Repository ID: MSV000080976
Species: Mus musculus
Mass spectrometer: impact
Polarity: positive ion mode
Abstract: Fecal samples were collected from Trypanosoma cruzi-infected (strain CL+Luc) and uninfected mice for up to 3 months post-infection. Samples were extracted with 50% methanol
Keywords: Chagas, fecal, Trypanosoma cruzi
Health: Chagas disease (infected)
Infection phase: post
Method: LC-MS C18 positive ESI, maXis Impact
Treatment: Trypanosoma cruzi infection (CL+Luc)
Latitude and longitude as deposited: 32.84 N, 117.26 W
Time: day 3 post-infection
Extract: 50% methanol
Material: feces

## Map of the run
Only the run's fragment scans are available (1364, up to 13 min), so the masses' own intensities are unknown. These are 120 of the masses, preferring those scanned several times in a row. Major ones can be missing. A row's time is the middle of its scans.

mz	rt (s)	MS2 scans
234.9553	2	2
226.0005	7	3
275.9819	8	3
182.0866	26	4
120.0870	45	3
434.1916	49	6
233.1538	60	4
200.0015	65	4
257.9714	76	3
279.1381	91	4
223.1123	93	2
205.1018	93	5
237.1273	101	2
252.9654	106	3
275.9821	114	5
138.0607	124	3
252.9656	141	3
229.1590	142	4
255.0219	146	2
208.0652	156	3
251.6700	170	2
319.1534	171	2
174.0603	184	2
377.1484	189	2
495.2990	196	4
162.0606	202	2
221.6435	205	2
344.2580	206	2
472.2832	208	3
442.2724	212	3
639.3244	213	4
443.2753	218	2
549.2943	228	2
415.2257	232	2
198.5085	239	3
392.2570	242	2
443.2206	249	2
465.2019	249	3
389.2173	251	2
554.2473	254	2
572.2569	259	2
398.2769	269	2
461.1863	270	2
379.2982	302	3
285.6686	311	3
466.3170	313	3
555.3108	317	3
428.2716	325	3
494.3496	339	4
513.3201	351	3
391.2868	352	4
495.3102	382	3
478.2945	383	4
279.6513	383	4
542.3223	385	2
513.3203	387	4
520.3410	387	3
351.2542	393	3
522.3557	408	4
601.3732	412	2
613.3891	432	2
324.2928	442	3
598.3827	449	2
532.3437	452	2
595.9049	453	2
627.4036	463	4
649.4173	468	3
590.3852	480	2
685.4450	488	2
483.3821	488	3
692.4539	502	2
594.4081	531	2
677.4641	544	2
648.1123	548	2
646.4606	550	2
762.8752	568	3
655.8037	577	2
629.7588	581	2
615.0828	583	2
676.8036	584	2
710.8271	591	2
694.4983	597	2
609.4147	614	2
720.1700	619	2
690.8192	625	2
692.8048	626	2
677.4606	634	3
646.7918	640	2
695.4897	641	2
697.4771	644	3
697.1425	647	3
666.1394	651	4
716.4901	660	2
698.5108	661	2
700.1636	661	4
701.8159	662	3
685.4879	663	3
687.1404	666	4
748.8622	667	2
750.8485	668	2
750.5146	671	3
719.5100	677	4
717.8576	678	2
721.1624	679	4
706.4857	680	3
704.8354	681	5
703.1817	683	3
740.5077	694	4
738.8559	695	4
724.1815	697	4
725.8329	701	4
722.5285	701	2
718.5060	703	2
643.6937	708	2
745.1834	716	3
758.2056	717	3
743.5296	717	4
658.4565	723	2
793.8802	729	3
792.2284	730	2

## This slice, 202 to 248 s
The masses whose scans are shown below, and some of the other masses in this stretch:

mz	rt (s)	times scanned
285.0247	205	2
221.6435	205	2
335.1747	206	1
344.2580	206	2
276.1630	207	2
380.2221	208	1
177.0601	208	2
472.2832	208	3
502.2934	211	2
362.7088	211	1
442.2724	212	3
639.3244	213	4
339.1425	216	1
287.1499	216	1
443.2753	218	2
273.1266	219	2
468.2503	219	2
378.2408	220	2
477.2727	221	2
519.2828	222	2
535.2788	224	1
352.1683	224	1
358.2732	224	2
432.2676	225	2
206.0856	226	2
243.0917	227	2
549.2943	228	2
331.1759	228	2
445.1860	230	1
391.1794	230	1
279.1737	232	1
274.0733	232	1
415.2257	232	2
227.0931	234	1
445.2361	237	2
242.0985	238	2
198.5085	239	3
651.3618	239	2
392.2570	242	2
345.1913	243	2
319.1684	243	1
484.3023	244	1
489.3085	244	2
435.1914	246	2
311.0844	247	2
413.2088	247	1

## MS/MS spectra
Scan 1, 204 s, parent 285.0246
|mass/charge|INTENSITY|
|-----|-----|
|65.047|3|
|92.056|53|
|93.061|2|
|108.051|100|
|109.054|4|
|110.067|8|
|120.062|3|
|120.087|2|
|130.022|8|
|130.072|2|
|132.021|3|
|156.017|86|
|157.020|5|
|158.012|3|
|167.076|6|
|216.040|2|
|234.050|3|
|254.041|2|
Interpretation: Best ion formula, uncertain: C10H10ClN4O2S+. This scan alone may not settle the call. Much of the strong signal is not assigned to this ion.

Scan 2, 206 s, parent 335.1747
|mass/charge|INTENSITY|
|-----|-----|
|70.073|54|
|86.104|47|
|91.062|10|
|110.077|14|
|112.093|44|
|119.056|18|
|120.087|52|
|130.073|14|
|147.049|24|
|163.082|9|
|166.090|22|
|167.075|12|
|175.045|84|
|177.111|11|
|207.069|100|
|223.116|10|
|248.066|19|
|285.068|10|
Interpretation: Best ion formula, uncertain: C16H23N4O4+. This scan alone may not settle the call.

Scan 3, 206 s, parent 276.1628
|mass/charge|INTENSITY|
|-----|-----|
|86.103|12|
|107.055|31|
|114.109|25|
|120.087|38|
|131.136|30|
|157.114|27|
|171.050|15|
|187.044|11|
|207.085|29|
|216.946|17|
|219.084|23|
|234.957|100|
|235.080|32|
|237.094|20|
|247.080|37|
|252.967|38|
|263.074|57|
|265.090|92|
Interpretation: Reads as iron adduct ion (FeC12H30NO2+).

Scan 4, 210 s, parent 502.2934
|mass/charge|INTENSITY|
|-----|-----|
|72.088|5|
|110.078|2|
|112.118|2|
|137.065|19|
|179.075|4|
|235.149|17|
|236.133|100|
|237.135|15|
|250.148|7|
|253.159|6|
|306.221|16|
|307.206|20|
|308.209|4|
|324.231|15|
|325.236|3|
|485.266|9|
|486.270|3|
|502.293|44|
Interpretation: Best ion formula, uncertain: C27H40N3O6+.
Annotated peaks:
- 502.293 C27H40N3O6+ precursor
- 485.266 C27H37N2O6+ (NH3 lost)
- 235.149 C18H19+
Possible structures for C27H39N3O6 [M+H]+ (probability):
- 0.09 COc1cc(CCC(=O)NCCCN(CCCCN)C(=O)CCc2ccc(O)c(OC)c2)ccc1O (in silico)
- 0.04 COc1cc(CCC(=O)NCCCCNCCCNC(=O)CCc2ccc(O)c(OC)c2)ccc1O (in silico)
- 0.87 other

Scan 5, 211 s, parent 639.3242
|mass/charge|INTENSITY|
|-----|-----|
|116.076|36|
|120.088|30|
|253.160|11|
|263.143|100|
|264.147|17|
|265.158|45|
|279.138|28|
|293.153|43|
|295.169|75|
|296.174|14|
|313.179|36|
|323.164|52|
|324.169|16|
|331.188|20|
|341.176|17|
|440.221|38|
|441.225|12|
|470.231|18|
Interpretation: Best ion formula, uncertain: C30H47N4O11+.
Annotated peaks:
- 331.188 C15H27N2O6+
- 313.179 C15H25N2O5+
- 253.160 C18H21O+
Possible structures for C30H46N4O11 [M+H]+ (probability):
- 0.14 CC(C)CC(NC(=O)C(NCC(=O)C(O)C(O)C(O)CO)C(C)O)C(=O)NC(Cc1ccccc1)C(=O)N1CCCC1C(=O)O (in silico)
- 0.86 other

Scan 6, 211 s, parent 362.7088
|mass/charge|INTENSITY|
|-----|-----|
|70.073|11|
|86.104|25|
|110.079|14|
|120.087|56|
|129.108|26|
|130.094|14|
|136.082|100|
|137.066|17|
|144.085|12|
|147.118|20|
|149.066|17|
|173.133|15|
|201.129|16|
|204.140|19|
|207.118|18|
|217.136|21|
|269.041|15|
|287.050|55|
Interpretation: Small ions: 147.118 C11H15+. Formula: undetermined. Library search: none.

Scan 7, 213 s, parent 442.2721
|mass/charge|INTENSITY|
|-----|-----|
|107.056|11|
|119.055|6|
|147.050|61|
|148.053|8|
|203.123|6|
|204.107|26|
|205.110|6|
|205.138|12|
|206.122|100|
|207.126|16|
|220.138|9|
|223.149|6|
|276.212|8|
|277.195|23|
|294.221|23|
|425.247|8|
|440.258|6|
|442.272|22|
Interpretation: Composition C25H36N3O4+; not identified further. This scan alone may not settle the call. Much of the strong signal is not assigned to this ion.

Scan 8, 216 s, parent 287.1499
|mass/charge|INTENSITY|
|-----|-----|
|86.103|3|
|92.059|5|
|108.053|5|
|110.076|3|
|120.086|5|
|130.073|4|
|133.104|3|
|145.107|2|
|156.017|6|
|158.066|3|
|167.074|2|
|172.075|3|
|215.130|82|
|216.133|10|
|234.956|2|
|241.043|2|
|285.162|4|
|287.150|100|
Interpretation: Likely formula C12H24O6 ([M+Na]+, ion C12H24NaO6+). This scan alone may not settle the call.
Annotated peaks:
- 287.150 C12H24NaO6+ precursor
- 215.130 C11H19O4+
Possible structures for C12H24O6 [M+Na]+ (probability):
- 0.35 3-[2-[2-(2-propoxyethoxy)ethoxy]ethoxy]propanoic acid, CCCOCCOCCOCCOCCC(=O)O
- 0.65 other

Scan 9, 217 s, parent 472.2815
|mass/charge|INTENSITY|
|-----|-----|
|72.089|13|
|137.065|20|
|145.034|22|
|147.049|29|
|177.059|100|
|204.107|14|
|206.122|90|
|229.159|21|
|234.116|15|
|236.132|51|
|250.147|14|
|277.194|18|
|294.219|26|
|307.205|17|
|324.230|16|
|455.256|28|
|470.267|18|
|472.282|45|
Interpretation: Best ion formula, uncertain: C26H38N3O5+. This scan alone may not settle the call.
Annotated peaks:
- 472.282 C26H38N3O5+ precursor
- 455.256 C26H35N2O5+ (NH3 lost)
- 324.230 C17H30N3O3+
- 294.219 C16H28N3O2+
- 277.194 C16H25N2O2+
- 250.147 C14H20NO3+
- 229.159 C16H21O+
Possible structures for C26H37N3O5 [M+H]+ (probability):
- 0.11 COc1cc(CCC(=O)NCCCCNCCCNC(=O)CCc2ccc(O)cc2)ccc1O (in silico)
- 0.89 other

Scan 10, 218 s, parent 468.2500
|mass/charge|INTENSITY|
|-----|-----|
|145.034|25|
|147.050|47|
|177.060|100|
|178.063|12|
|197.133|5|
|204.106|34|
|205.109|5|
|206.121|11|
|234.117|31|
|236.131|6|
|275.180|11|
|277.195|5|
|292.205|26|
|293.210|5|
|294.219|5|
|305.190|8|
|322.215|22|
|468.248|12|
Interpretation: Tentatively COc1cc(C=CC(=O)NCCCCN(CCCN)C(=O)C=Cc2ccc(O)cc2)ccc1O or a related isomer (C26H33N3O5, [M+H]+).
Annotated peaks:
- 468.248 C26H34N3O5+ precursor
- 322.215 C17H28N3O3+
- 294.219 C16H28N3O2+
- 275.180 C21H23+
- 236.131 C13H18NO3+
- 197.133 C15H17+
Possible structures for C26H33N3O5 [M+H]+ (probability):
- 0.12 COc1cc(C=CC(=O)NCCCCN(CCCN)C(=O)C=Cc2ccc(O)cc2)ccc1O
- 0.11 COc1cc(C=CC(=O)NCCCCNCCCNC(=O)C=Cc2ccc(O)cc2)ccc1O
- 0.10 COc1cc(C=CC(=O)N(CCCCN)CCCNC(=O)C=Cc2ccc(O)cc2)ccc1O
- 0.05 COc1cc(C=CC(=O)NCCCNCCCCNC(=O)C=Cc2ccc(O)cc2)ccc1O
- 0.62 other

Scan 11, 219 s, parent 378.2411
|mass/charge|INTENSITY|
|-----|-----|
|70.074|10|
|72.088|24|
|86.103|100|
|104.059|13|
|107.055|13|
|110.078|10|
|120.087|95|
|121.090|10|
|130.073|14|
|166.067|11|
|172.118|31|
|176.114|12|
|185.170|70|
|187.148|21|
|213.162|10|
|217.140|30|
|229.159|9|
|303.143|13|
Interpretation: Best ion formula, uncertain: C20H32N3O4+. Much of the strong signal is not assigned to this ion.

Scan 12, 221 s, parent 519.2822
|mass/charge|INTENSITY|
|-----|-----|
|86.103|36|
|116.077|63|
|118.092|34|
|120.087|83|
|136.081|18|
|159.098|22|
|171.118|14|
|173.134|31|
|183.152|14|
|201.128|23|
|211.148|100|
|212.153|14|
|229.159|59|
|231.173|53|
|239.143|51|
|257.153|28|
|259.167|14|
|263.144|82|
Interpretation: Likely formula C26H38N4O7 ([M+H]+, ion C26H39N4O7+).
Annotated peaks:
- 263.144 C19H19O+
- 259.167 C12H23N2O4+
- 231.173 C11H23N2O3+
- 211.148 C16H19+
- 201.128 C14H17O+
- 173.134 C13H17+
- 171.118 C13H15+

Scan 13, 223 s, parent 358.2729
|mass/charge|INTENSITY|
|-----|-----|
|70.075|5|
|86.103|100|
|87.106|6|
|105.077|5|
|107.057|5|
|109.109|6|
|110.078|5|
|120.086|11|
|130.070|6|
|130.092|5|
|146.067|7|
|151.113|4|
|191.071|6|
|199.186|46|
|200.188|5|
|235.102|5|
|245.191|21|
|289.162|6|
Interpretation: Best ion formula, uncertain: C18H36N3O4+. Much of the strong signal is not assigned to this ion.

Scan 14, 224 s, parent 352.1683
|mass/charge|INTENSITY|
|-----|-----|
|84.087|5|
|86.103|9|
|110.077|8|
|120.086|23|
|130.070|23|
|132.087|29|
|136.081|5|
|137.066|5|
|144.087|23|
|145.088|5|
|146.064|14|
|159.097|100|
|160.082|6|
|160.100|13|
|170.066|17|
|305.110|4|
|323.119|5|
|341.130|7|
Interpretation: [M+H]+ of C20H21N3O3; probably Trp-Phe, NC(Cc1c[nH]c2ccccc12)C(=O)NC(Cc1ccccc1)C(=O)O or a near isomer. Much of the strong signal is not assigned to this ion.

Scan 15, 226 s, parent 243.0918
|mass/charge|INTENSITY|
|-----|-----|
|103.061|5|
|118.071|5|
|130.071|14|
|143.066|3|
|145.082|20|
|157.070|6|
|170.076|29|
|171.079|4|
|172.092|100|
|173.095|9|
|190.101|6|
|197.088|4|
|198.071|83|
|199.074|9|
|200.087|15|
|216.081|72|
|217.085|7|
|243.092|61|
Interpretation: Neutral losses: HCN to 216.081, HNCO to 200.087, CH3NO to 198.071. Candidate ion formulas, none certain: C9H15N4O2S+ 0.78. Top candidate: [M+H]+ of C9H14N4O2S. If C9H15N4O2S+: fragment formulas: 216.081 C8H14N3O2S+, 200.087 C8H14N3OS+, 198.071 C8H12N3OS+, 172.092 C7H14N3S+, 170.076 C7H12N3S+, 145.082 C6H13N2S+, 130.071 C6H12NS+. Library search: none.

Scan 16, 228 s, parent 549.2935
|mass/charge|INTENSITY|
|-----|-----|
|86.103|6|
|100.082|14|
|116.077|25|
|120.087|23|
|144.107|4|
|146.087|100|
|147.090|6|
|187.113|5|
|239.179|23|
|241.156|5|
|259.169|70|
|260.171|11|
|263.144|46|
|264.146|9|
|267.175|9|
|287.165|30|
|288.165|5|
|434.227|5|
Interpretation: Best ion formula, uncertain: C27H41N4O8+.

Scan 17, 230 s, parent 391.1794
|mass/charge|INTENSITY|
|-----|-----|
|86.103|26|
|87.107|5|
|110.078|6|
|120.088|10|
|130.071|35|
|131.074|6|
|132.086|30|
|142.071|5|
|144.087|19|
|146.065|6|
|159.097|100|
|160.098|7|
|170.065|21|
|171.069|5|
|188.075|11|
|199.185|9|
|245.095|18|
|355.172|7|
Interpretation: [M+H]+ of C22H22N4O3; probably H-trp-trp-oh, NC(Cc1c[nH]c2ccccc12)C(=O)NC(Cc1c[nH]c2ccccc12)C(=O)O or a near isomer. Much of the strong signal is not assigned to this ion.

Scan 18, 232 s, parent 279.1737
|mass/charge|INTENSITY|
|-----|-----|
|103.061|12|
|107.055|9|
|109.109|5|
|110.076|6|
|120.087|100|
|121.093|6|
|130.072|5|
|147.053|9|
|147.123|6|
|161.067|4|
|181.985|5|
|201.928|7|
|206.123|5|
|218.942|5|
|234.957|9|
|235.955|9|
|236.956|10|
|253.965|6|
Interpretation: Best ion formula, uncertain: C15H23N2O3+. This scan alone may not settle the call. Much of the strong signal is not assigned to this ion.

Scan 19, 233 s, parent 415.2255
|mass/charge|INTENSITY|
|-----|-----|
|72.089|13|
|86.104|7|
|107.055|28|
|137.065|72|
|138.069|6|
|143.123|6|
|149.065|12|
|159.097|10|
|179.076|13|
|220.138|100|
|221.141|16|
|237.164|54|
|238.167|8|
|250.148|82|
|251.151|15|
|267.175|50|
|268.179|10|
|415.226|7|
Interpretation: Composition C23H31N2O5+; not identified further. This scan alone may not settle the call. Much of the strong signal is not assigned to this ion.

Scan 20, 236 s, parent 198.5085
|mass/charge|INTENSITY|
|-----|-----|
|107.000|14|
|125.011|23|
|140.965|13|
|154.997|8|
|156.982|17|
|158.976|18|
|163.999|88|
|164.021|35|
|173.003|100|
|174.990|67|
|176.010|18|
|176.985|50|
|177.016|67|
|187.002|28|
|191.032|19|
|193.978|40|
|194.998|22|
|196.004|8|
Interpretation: Likely inorganic or metal-containing ion. This scan alone may not settle the call.

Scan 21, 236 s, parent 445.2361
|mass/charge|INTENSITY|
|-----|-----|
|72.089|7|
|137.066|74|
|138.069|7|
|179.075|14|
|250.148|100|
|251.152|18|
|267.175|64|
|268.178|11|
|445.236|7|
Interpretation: Tentatively JBIR-94, COc1cc(CCC(=O)NCCCCNC(=O)CCc2ccc(O)c(OC)c2)ccc1O (C24H32N2O6, [M+H]+). Class: Phenols.
Annotated peaks:
- 445.236 C24H33N2O6+ precursor
- 267.175 C19H23O+
Possible structures for C24H32N2O6 [M+H]+ (probability):
- 0.67 JBIR-94, COc1cc(CCC(=O)NCCCCNC(=O)CCc2ccc(O)c(OC)c2)ccc1O
- 0.33 other

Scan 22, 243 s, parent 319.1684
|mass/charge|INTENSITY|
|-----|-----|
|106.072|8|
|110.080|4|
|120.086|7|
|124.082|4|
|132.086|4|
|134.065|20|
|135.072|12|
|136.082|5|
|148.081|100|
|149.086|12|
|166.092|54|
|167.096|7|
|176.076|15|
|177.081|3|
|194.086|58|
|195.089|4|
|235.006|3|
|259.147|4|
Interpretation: Composition C17H23N2O4+; not identified further. This scan alone may not settle the call. Much of the strong signal is not assigned to this ion.

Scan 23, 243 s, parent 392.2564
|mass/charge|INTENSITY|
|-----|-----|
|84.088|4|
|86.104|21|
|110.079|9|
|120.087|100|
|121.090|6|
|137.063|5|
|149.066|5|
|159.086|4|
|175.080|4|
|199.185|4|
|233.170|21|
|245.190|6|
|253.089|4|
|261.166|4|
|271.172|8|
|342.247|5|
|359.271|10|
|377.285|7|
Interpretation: Best ion formula, uncertain: C21H34N3O4+. Much of the strong signal is not assigned to this ion.

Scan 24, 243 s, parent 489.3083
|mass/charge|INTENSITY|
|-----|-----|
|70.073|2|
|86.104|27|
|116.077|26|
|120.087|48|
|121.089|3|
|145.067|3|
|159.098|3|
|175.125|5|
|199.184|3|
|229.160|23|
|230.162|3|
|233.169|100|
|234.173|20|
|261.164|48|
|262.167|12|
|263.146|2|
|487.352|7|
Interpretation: Likely formula C26H40N4O5 ([M+H]+, ion C26H41N4O5+). Much of the strong signal is not assigned to this ion.

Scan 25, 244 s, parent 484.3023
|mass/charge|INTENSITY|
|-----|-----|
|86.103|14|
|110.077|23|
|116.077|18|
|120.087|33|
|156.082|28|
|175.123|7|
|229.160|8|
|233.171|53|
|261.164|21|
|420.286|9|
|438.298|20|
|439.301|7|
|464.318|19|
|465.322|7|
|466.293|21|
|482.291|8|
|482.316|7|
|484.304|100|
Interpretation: Neutral losses: H2O to 466.293, CH2O2 to 438.298, CH2O2 + H2O to 420.286. Formula: undetermined. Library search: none.

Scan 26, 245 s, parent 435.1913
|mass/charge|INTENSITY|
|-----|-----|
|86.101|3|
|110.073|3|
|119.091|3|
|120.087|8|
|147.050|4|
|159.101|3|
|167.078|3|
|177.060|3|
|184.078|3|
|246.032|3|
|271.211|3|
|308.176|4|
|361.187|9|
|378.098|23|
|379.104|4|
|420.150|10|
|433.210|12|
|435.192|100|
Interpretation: Composition C23H28N2NaO5+; not identified further. Another ion of the same compound would help confirm this.

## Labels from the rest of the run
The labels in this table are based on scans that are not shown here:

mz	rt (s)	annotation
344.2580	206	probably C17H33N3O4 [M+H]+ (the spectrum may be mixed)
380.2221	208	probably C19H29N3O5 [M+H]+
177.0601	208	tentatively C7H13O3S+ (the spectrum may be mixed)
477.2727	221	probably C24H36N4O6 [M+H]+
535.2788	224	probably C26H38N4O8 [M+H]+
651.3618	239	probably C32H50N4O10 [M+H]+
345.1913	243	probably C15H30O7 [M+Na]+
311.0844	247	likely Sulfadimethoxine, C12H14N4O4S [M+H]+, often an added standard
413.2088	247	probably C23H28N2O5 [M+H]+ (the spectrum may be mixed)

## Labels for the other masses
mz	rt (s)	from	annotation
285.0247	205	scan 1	tentatively C10H10ClN4O2S+ (the spectrum may be mixed)
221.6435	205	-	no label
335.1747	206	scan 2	tentatively C16H23N4O4+
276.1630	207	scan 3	probably an iron adduct ion
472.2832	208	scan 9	tentatively C26H38N3O5+
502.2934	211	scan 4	tentatively C27H40N3O6+
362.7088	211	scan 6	no label
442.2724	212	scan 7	probably C25H36N3O4+ (the spectrum may be mixed)
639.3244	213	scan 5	tentatively C30H47N4O11+
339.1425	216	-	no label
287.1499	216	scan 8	probably C12H24O6 [M+Na]+
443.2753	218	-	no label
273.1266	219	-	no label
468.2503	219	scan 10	tentatively COc1cc(C=CC(=O)NCCCCN(CCCN)C(=O)C=Cc2ccc(O)cc2)ccc1O or an isomer, C26H33N3O5 [M+H]+
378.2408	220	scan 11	tentatively C20H32N3O4+ (the spectrum may be mixed)
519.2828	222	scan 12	probably C26H38N4O7 [M+H]+
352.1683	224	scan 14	likely Trp-Phe or an isomer, C20H21N3O3 [M+H]+ (the spectrum may be mixed)
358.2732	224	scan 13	tentatively C18H36N3O4+ (the spectrum may be mixed)
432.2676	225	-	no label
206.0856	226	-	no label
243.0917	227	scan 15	no label
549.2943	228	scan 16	tentatively C27H41N4O8+
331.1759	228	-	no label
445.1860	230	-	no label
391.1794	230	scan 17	likely H-trp-trp-oh or an isomer, C22H22N4O3 [M+H]+ (the spectrum may be mixed)
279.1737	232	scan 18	tentatively C15H23N2O3+ (the spectrum may be mixed)
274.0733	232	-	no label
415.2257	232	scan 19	probably C23H31N2O5+ (the spectrum may be mixed)
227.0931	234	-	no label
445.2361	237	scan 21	tentatively JBIR-94, C24H32N2O6 [M+H]+
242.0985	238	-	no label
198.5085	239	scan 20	probably an inorganic or metal-containing ion
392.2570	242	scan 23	tentatively C21H34N3O4+ (the spectrum may be mixed)
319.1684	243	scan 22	probably C17H23N2O4+ (the spectrum may be mixed)
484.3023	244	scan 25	no label
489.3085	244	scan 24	probably C26H40N4O5 [M+H]+ (the spectrum may be mixed)
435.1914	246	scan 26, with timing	probably [M+Na]+ of the molecule that gives 413.2088 (C23H28N2O5)

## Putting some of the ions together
- At 247 s, 2 masses probably come from one molecule, C23H28N2O5: 413.2088 [M+H]+ and 435.1914 [M+Na]+.